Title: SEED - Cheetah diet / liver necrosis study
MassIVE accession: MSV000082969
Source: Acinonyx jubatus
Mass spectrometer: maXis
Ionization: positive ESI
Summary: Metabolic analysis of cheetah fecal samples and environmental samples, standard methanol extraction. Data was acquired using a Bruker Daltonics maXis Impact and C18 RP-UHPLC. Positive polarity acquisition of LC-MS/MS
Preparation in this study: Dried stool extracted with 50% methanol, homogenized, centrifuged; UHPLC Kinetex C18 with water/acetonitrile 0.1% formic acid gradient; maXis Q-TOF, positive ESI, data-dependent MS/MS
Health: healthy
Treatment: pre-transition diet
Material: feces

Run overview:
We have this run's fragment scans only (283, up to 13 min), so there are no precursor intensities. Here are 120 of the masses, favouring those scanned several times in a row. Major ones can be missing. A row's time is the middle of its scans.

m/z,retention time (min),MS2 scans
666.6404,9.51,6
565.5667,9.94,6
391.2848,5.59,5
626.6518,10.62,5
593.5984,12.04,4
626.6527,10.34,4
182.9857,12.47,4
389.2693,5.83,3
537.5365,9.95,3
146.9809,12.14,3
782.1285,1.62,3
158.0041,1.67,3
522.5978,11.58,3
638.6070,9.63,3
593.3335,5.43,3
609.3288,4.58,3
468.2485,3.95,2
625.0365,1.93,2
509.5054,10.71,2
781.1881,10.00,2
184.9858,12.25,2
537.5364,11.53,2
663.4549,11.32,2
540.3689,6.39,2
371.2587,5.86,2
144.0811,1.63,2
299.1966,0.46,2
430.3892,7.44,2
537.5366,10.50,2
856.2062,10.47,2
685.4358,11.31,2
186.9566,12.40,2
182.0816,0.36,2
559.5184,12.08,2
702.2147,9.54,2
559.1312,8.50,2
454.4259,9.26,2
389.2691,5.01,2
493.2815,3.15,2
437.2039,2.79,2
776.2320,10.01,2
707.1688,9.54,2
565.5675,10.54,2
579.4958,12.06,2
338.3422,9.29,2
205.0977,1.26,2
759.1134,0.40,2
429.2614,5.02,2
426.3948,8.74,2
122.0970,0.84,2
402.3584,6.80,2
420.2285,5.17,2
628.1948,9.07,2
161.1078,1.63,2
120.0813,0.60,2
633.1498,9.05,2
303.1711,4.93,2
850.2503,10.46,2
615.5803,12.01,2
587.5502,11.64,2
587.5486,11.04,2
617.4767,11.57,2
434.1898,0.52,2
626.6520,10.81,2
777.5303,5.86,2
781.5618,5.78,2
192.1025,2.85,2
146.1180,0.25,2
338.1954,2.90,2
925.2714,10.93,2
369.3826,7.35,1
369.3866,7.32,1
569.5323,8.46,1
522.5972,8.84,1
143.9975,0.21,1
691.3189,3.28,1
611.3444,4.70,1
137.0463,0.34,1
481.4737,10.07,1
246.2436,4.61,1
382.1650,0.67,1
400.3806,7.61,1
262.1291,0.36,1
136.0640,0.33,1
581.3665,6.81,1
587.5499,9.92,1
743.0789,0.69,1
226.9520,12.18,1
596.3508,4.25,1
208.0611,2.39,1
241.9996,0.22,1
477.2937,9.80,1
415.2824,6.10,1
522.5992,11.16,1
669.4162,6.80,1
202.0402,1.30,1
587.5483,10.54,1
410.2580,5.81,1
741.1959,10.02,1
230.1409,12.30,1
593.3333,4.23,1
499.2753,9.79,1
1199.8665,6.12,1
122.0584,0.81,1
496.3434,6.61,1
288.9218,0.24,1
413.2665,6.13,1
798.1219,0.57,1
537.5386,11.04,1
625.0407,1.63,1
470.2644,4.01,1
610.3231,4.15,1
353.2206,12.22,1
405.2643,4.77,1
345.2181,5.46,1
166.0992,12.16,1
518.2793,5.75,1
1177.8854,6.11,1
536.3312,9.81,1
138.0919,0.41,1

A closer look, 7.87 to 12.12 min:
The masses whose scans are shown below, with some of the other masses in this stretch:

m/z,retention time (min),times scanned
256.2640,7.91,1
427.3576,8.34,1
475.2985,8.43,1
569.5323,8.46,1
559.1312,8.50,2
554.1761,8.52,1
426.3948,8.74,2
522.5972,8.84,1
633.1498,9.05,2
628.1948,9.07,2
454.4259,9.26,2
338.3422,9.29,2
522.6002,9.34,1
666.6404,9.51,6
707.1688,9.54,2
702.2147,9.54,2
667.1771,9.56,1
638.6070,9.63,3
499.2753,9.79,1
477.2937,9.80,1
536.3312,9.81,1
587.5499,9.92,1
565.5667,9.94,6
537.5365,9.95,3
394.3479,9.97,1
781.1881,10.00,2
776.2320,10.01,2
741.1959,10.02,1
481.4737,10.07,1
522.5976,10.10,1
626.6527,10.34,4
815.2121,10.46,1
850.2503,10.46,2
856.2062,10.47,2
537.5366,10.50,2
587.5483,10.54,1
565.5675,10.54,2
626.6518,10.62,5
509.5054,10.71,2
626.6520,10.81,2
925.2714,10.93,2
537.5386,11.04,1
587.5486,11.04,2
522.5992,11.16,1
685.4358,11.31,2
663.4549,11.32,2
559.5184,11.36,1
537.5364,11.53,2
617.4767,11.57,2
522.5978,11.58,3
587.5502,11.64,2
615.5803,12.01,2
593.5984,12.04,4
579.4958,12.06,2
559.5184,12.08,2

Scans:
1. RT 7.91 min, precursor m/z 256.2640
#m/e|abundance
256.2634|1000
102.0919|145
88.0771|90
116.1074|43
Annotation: [M+H]+ of C16H33NO; probably Palmitamide, CCCCCCCCCCCCCCCC(N)=O or a near isomer. Confidence 0.76. Class: Fatty Acyls.
Annotated peaks: 102.0919: C5H12NO+; 116.1074: C6H14NO+; 256.2634: precursor

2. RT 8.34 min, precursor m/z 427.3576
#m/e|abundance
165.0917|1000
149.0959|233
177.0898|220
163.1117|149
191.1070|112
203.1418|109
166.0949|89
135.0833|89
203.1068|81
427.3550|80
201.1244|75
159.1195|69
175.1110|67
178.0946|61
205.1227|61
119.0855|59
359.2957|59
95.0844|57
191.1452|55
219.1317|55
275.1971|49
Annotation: C29H47O2+; most likely C29H46O2 as [M+H]+. No structure assigned. Confidence 0.70. Class: Prenol lipids. A better scan would help confirm this.
Annotated peaks: 119.0855: C9H11+; 149.0959: C10H13O+; 163.1117: C11H15O+; 165.0917: C10H13O2+; 191.1070: C12H15O2+; 203.1068: C13H15O2+; 205.1227: C13H17O2+; 359.2957: C24H39O2+ (C5H8 lost); 427.3550: precursor

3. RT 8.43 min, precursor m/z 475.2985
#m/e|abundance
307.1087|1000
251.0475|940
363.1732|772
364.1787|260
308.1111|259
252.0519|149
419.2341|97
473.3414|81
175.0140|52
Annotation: C28H44O4P+; most likely C28H43O4P as [M+H]+. No structure assigned. Confidence 0.90. Class: Organic phosphoric acids and derivatives.
Annotated peaks: 251.0475: C12H12O4P+; 363.1732: C20H28O4P+; 419.2341: C24H36O4P+ (C4H8 lost)

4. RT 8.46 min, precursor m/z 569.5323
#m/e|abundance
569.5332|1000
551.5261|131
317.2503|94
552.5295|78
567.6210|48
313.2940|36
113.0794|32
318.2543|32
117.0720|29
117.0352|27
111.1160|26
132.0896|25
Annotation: Ion formula probably C39H69O2+. A better scan would help confirm this.

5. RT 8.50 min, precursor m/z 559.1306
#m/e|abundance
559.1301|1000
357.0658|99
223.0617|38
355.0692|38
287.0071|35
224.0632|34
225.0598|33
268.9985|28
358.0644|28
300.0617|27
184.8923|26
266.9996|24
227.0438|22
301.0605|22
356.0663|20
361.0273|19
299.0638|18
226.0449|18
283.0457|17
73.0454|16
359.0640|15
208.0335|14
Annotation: Likely siloxane background ion. A better scan would help confirm this. Confidence 0.92.

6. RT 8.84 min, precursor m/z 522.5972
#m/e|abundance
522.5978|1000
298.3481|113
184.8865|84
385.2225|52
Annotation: Ion formula C36H76N+; adduct and structure open.

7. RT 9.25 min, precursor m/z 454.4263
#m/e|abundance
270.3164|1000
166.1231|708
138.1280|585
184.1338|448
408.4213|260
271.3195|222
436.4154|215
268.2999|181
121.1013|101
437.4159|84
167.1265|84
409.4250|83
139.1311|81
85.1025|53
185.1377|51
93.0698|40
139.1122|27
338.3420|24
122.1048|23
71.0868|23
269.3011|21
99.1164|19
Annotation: [M+H]+ of C28H55NO3; a weak lead is 10-(octadecylamino)-10-oxodecanoic acid, CCCCCCCCCCCCCCCCCCNC(=O)CCCCCCCCC(=O)O or something close to it. Confidence 0.69. Class: Fatty Acyls.
Annotated peaks: 121.1013: C9H13+; 138.1280: C9H16N+; 166.1231: C10H16NO+; 184.1338: C10H18NO2+; 268.2999: C18H38N+; 270.3164: C18H40N+; 408.4213: C27H54NO+ (CH2O2 lost); 436.4154: C28H54NO2+ (H2O lost)

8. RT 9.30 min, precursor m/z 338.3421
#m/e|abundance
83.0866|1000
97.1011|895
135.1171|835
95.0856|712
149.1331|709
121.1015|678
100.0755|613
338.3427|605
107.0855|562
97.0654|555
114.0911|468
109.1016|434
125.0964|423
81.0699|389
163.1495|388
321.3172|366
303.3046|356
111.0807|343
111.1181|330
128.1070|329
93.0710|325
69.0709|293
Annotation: C22H44NO+; most likely C22H43NO as [M+H]+. No structure assigned. Confidence 0.96. Class: Fatty Acyls.
Annotated peaks: 69.0709: C5H9+; 81.0699: C6H9+; 83.0866: C6H11+; 93.0710: C7H9+; 95.0856: C7H11+; 97.0654: C6H9O+; 97.1011: C7H13+; 100.0755: C5H10NO+; 107.0855: C8H11+; 109.1016: C8H13+; 111.0807: C7H11O+; 111.1181: C8H15+; 114.0911: C6H12NO+; 121.1015: C9H13+; 125.0964: C8H13O+; 128.1070: C7H14NO+; 135.1171: C10H15+; 149.1331: C11H17+; 163.1495: C12H19+; 303.3046: C22H39+ (H2O + NH3 lost); 321.3172: C22H41O+ (NH3 lost); 338.3427: precursor

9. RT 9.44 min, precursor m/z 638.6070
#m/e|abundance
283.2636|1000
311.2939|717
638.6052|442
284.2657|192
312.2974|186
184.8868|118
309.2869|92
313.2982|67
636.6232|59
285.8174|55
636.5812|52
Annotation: Ion formula probably C40H80NO4+.

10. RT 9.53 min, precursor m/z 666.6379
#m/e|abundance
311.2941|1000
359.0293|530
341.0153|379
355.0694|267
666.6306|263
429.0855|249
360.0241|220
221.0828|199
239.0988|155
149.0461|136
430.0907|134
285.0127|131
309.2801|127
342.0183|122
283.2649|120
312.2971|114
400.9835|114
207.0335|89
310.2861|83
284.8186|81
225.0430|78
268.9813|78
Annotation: Likely siloxane background ion. Confidence 0.95.

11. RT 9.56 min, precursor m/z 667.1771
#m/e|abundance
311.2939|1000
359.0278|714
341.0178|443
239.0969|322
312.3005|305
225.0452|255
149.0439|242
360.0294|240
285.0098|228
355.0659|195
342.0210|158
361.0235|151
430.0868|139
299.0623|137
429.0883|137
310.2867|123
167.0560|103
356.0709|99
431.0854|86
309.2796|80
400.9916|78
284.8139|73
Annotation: Likely siloxane background ion. Confidence 0.95.

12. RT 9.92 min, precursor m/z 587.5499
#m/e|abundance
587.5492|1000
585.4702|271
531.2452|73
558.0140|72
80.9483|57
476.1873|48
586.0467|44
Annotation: Ion formula C36H72N2NaO2+; adduct and structure open. This ion alone may not settle the call.

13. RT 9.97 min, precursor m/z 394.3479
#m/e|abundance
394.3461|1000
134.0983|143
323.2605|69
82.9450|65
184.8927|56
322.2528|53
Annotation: Ion formula C28H44N+; adduct and structure open.

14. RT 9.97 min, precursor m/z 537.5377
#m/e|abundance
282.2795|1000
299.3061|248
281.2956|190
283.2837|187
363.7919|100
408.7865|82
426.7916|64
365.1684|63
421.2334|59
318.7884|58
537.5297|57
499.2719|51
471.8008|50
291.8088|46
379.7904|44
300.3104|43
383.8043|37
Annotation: [M+H]+ of C34H68N2O2; a weak lead is N-[2-(hexadecanoylamino)ethyl]hexadecanamide, CCCCCCCCCCCCCCCC(=O)NCCNC(=O)CCCCCCCCCCCCCCC or something close to it. A better scan would help confirm this. Confidence 0.56.
Annotated peaks: 281.2956: C18H37N2+; 282.2795: C18H36NO+; 299.3061: C18H39N2O+

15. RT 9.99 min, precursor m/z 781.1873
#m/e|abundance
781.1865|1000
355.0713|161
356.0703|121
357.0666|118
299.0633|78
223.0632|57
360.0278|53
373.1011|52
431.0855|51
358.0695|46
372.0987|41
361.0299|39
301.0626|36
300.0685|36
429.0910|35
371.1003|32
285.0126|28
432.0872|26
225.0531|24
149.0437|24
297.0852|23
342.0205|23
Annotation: Likely siloxane background ion. Confidence 0.95.

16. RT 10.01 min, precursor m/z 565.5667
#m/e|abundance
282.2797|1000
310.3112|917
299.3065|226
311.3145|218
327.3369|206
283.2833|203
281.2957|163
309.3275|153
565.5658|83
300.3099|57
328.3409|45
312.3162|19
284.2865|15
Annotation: [M+H]+ of C36H72N2O2; probably N-[2-(hexadecanoylamino)ethyl]octadecanamide, CCCCCCCCCCCCCCCCCC(=O)NCCNC(=O)CCCCCCCCCCCCCCC or a near isomer. Confidence 0.73. Class: Fatty Acyls.
Annotated peaks: 281.2957: C18H37N2+; 282.2797: C18H36NO+; 299.3065: C18H39N2O+; 309.3275: C20H41N2+; 310.3112: C20H40NO+; 327.3369: C20H43N2O+; 565.5658: precursor

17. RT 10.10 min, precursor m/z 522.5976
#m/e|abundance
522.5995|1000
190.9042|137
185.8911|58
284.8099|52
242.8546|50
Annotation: Ion formula probably C36H76N+.

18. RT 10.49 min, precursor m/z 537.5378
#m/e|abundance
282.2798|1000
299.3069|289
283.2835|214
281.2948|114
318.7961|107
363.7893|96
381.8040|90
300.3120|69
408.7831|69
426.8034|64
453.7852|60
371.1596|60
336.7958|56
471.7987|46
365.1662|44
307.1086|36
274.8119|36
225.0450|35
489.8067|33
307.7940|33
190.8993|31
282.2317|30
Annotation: [M+H]+ of C34H68N2O2; a weak lead is N-[2-(hexadecanoylamino)ethyl]hexadecanamide, CCCCCCCCCCCCCCCC(=O)NCCNC(=O)CCCCCCCCCCCCCCC or something close to it. Confidence 0.64. Class: Fatty Acyls.
Annotated peaks: 281.2948: C18H37N2+; 282.2798: C18H36NO+; 299.3069: C18H39N2O+

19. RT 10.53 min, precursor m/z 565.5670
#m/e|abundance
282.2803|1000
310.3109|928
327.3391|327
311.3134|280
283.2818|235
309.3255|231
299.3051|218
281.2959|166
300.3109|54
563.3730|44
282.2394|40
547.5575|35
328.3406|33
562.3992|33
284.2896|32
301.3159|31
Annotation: [M+H]+ of C36H72N2O2; probably N-[2-(hexadecanoylamino)ethyl]octadecanamide, CCCCCCCCCCCCCCCCCC(=O)NCCNC(=O)CCCCCCCCCCCCCCC or a near isomer. Confidence 0.73. Class: Fatty Acyls.
Annotated peaks: 281.2959: C18H37N2+; 282.2803: C18H36NO+; 310.3109: C20H40NO+; 327.3391: C20H43N2O+

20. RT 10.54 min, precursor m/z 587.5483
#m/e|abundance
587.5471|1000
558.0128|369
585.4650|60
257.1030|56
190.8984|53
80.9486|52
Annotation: Appears at about the same time as scan 19, and together they fit one molecule, C36H72N2O2, as [M+H]+ there and [M+Na]+ here. Going by this scan only: Likely inorganic or metal-containing ion. A better scan would help confirm this. Confidence 0.73.

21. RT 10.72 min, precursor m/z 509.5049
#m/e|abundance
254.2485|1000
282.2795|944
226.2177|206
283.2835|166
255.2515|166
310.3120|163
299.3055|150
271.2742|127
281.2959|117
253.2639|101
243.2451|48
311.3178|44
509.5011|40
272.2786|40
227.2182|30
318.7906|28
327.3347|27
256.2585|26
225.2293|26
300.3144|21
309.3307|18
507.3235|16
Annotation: [M+H]+ of C32H64N2O2; a weak lead is N-[2-(tetradecanoylamino)ethyl]hexadecanamide, CCCCCCCCCCCCCCCC(=O)NCCNC(=O)CCCCCCCCCCCCC or something close to it. Confidence 0.50. Class: Fatty Acyls.
Annotated peaks: 226.2177: C14H28NO+; 253.2639: C16H33N2+; 254.2485: C16H32NO+; 271.2742: C16H35N2O+; 281.2959: C18H37N2+; 282.2795: C18H36NO+; 299.3055: C18H39N2O+; 310.3120: C20H40NO+; 509.5011: precursor

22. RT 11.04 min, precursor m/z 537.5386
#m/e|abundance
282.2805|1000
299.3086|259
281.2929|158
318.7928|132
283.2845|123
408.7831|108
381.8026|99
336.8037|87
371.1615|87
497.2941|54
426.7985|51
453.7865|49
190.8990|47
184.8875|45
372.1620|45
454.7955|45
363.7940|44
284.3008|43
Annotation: [M+H]+ of C34H68N2O2; a weak lead is N-[2-(hexadecanoylamino)ethyl]hexadecanamide, CCCCCCCCCCCCCCCC(=O)NCCNC(=O)CCCCCCCCCCCCCCC or something close to it. Confidence 0.64. Class: Fatty Acyls.
Annotated peaks: 282.2805: C18H36NO+

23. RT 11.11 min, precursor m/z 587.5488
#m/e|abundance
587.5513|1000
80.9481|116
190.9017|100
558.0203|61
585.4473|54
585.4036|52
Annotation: Likely inorganic or metal-containing ion. A better scan would help confirm this. Confidence 0.78.

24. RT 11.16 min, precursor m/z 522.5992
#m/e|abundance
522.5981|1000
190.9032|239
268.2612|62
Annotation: Ion formula probably C36H76N+. A better scan would help confirm this.

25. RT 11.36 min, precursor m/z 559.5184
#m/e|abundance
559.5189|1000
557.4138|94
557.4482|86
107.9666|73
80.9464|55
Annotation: Ion formula C34H68N2NaO2+; adduct and structure open. This ion alone may not settle the call.

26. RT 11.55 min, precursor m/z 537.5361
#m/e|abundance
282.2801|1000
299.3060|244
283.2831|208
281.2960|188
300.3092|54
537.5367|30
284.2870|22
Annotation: [M+H]+ of C34H68N2O2; a weak lead is N-[2-(hexadecanoylamino)ethyl]hexadecanamide, CCCCCCCCCCCCCCCC(=O)NCCNC(=O)CCCCCCCCCCCCCCC or something close to it. Confidence 0.68. Class: Fatty Acyls.
Annotated peaks: 281.2960: C18H37N2+; 282.2801: C18H36NO+; 299.3060: C18H39N2O+; 537.5367: precursor

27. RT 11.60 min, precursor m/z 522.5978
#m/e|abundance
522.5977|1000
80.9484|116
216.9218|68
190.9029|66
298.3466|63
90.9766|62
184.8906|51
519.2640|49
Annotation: Ion formula probably C36H76N+.

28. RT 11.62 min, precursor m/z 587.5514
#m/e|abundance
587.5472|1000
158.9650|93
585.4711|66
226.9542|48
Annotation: Likely inorganic or metal-containing ion. A better scan would help confirm this. Confidence 0.78.

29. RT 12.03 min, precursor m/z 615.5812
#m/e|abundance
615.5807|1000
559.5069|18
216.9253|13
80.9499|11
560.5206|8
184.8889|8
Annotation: Ion formula C38H76N2NaO2+; adduct and structure open. This ion alone may not settle the call.

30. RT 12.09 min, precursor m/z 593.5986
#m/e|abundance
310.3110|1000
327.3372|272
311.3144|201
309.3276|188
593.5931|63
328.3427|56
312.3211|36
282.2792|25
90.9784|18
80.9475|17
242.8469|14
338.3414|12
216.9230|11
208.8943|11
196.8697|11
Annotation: [M+H]+ of C38H76N2O2; probably CCCCCCCCCCCCCCCCCC(=O)NCCNC(=O)CCCCCCCCCCCCCCCCC or a near isomer. Confidence 0.75. Class: Fatty Acyls.
Annotated peaks: 309.3276: C20H41N2+; 310.3110: C20H40NO+; 327.3372: C20H43N2O+; 593.5931: precursor

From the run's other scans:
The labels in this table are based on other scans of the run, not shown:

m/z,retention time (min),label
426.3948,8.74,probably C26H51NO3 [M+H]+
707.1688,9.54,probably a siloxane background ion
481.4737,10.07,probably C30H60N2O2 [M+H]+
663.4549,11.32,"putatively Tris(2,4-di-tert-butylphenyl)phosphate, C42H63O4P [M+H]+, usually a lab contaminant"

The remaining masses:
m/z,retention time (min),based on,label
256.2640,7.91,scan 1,"likely Palmitamide or an isomer, C16H33NO [M+H]+, usually a lab contaminant"
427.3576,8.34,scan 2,probably C29H46O2 [M+H]+
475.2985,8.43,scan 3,probably C28H43O4P [M+H]+
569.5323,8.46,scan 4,tentatively C39H69O2+
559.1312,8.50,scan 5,probably a siloxane background ion
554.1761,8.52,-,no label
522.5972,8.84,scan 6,probably C36H76N+
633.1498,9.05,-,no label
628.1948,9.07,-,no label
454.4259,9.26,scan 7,"tentatively 10-(octadecylamino)-10-oxodecanoic acid or an isomer, C28H55NO3 [M+H]+, usually a lab contaminant"
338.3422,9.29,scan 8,probably C22H43NO [M+H]+
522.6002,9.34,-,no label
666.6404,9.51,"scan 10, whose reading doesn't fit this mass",no label
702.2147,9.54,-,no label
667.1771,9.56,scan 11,probably a siloxane background ion
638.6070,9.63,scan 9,tentatively C40H80NO4+
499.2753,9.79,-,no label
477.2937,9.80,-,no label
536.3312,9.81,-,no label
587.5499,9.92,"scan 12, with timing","probably [M+Na]+ of the molecule that gives 565.5667 (likely N-[2-(hexadecanoylamino)ethyl]octadecanamide or an isomer), usually a lab contaminant"
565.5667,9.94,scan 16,"likely N-[2-(hexadecanoylamino)ethyl]octadecanamide or an isomer, C36H72N2O2 [M+H]+, usually a lab contaminant"
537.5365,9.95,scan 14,"tentatively N-[2-(hexadecanoylamino)ethyl]hexadecanamide or an isomer, C34H68N2O2 [M+H]+, usually a lab contaminant"
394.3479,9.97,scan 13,probably C28H44N+
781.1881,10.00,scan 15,probably a siloxane background ion
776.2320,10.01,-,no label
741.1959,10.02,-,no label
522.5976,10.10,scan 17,tentatively C36H76N+
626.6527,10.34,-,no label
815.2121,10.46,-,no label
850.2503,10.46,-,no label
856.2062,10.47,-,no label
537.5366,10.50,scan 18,"tentatively N-[2-(hexadecanoylamino)ethyl]hexadecanamide or an isomer, C34H68N2O2 [M+H]+, usually a lab contaminant"
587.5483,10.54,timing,"probably [M+Na]+ of the molecule that gives 565.5675 (likely N-[2-(hexadecanoylamino)ethyl]octadecanamide or an isomer), usually a lab contaminant"
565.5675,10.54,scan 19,"likely N-[2-(hexadecanoylamino)ethyl]octadecanamide or an isomer, C36H72N2O2 [M+H]+, usually a lab contaminant"
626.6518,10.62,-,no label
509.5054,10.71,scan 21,"tentatively N-[2-(tetradecanoylamino)ethyl]hexadecanamide or an isomer, C32H64N2O2 [M+H]+, usually a lab contaminant"
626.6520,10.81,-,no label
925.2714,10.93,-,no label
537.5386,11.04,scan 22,"tentatively N-[2-(hexadecanoylamino)ethyl]hexadecanamide or an isomer, C34H68N2O2 [M+H]+, usually a lab contaminant"
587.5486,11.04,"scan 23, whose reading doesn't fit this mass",no label
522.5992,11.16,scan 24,tentatively C36H76N+
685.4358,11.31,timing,"probably [M+Na]+ of the molecule that gives 663.4549 (putatively Tris(2,4-di-tert-butylphenyl)phosphate), usually a lab contaminant"
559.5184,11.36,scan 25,probably C34H68N2NaO2+
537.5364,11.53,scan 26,"tentatively N-[2-(hexadecanoylamino)ethyl]hexadecanamide or an isomer, C34H68N2O2 [M+H]+, usually a lab contaminant"
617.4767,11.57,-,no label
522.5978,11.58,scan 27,tentatively C36H76N+
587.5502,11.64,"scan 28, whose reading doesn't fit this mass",no label
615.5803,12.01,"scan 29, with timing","probably [M+Na]+ of the molecule that gives 593.5984 (C38H76N2O2), usually a lab contaminant"
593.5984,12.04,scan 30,"likely CCCCCCCCCCCCCCCCCC(=O)NCCNC(=O)CCCCCCCCCCCCCCCCC or an isomer, C38H76N2O2 [M+H]+, usually a lab contaminant"
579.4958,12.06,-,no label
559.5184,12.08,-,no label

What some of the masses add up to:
- At 9.94 min, 2 masses probably come from one molecule, likely N-[2-(hexadecanoylamino)ethyl]octadecanamide or an isomer (C36H72N2O2), usually a lab contaminant: 565.5667 [M+H]+ and 587.5499 [M+Na]+.
- At 10.54 min, 2 masses probably come from one molecule, likely N-[2-(hexadecanoylamino)ethyl]octadecanamide or an isomer (C36H72N2O2), usually a lab contaminant: 565.5675 [M+H]+ and 587.5483 [M+Na]+.
- At 11.32 min, 2 masses probably come from one molecule, putatively Tris(2,4-di-tert-butylphenyl)phosphate (C42H63O4P), usually a lab contaminant: 663.4549 [M+H]+ and 685.4358 [M+Na]+.
- At 12.04 min, 2 masses probably come from one molecule, likely CCCCCCCCCCCCCCCCCC(=O)NCCNC(=O)CCCCCCCCCCCCCCCCC or an isomer (C38H76N2O2), usually a lab contaminant: 593.5984 [M+H]+ and 615.5803 [M+Na]+.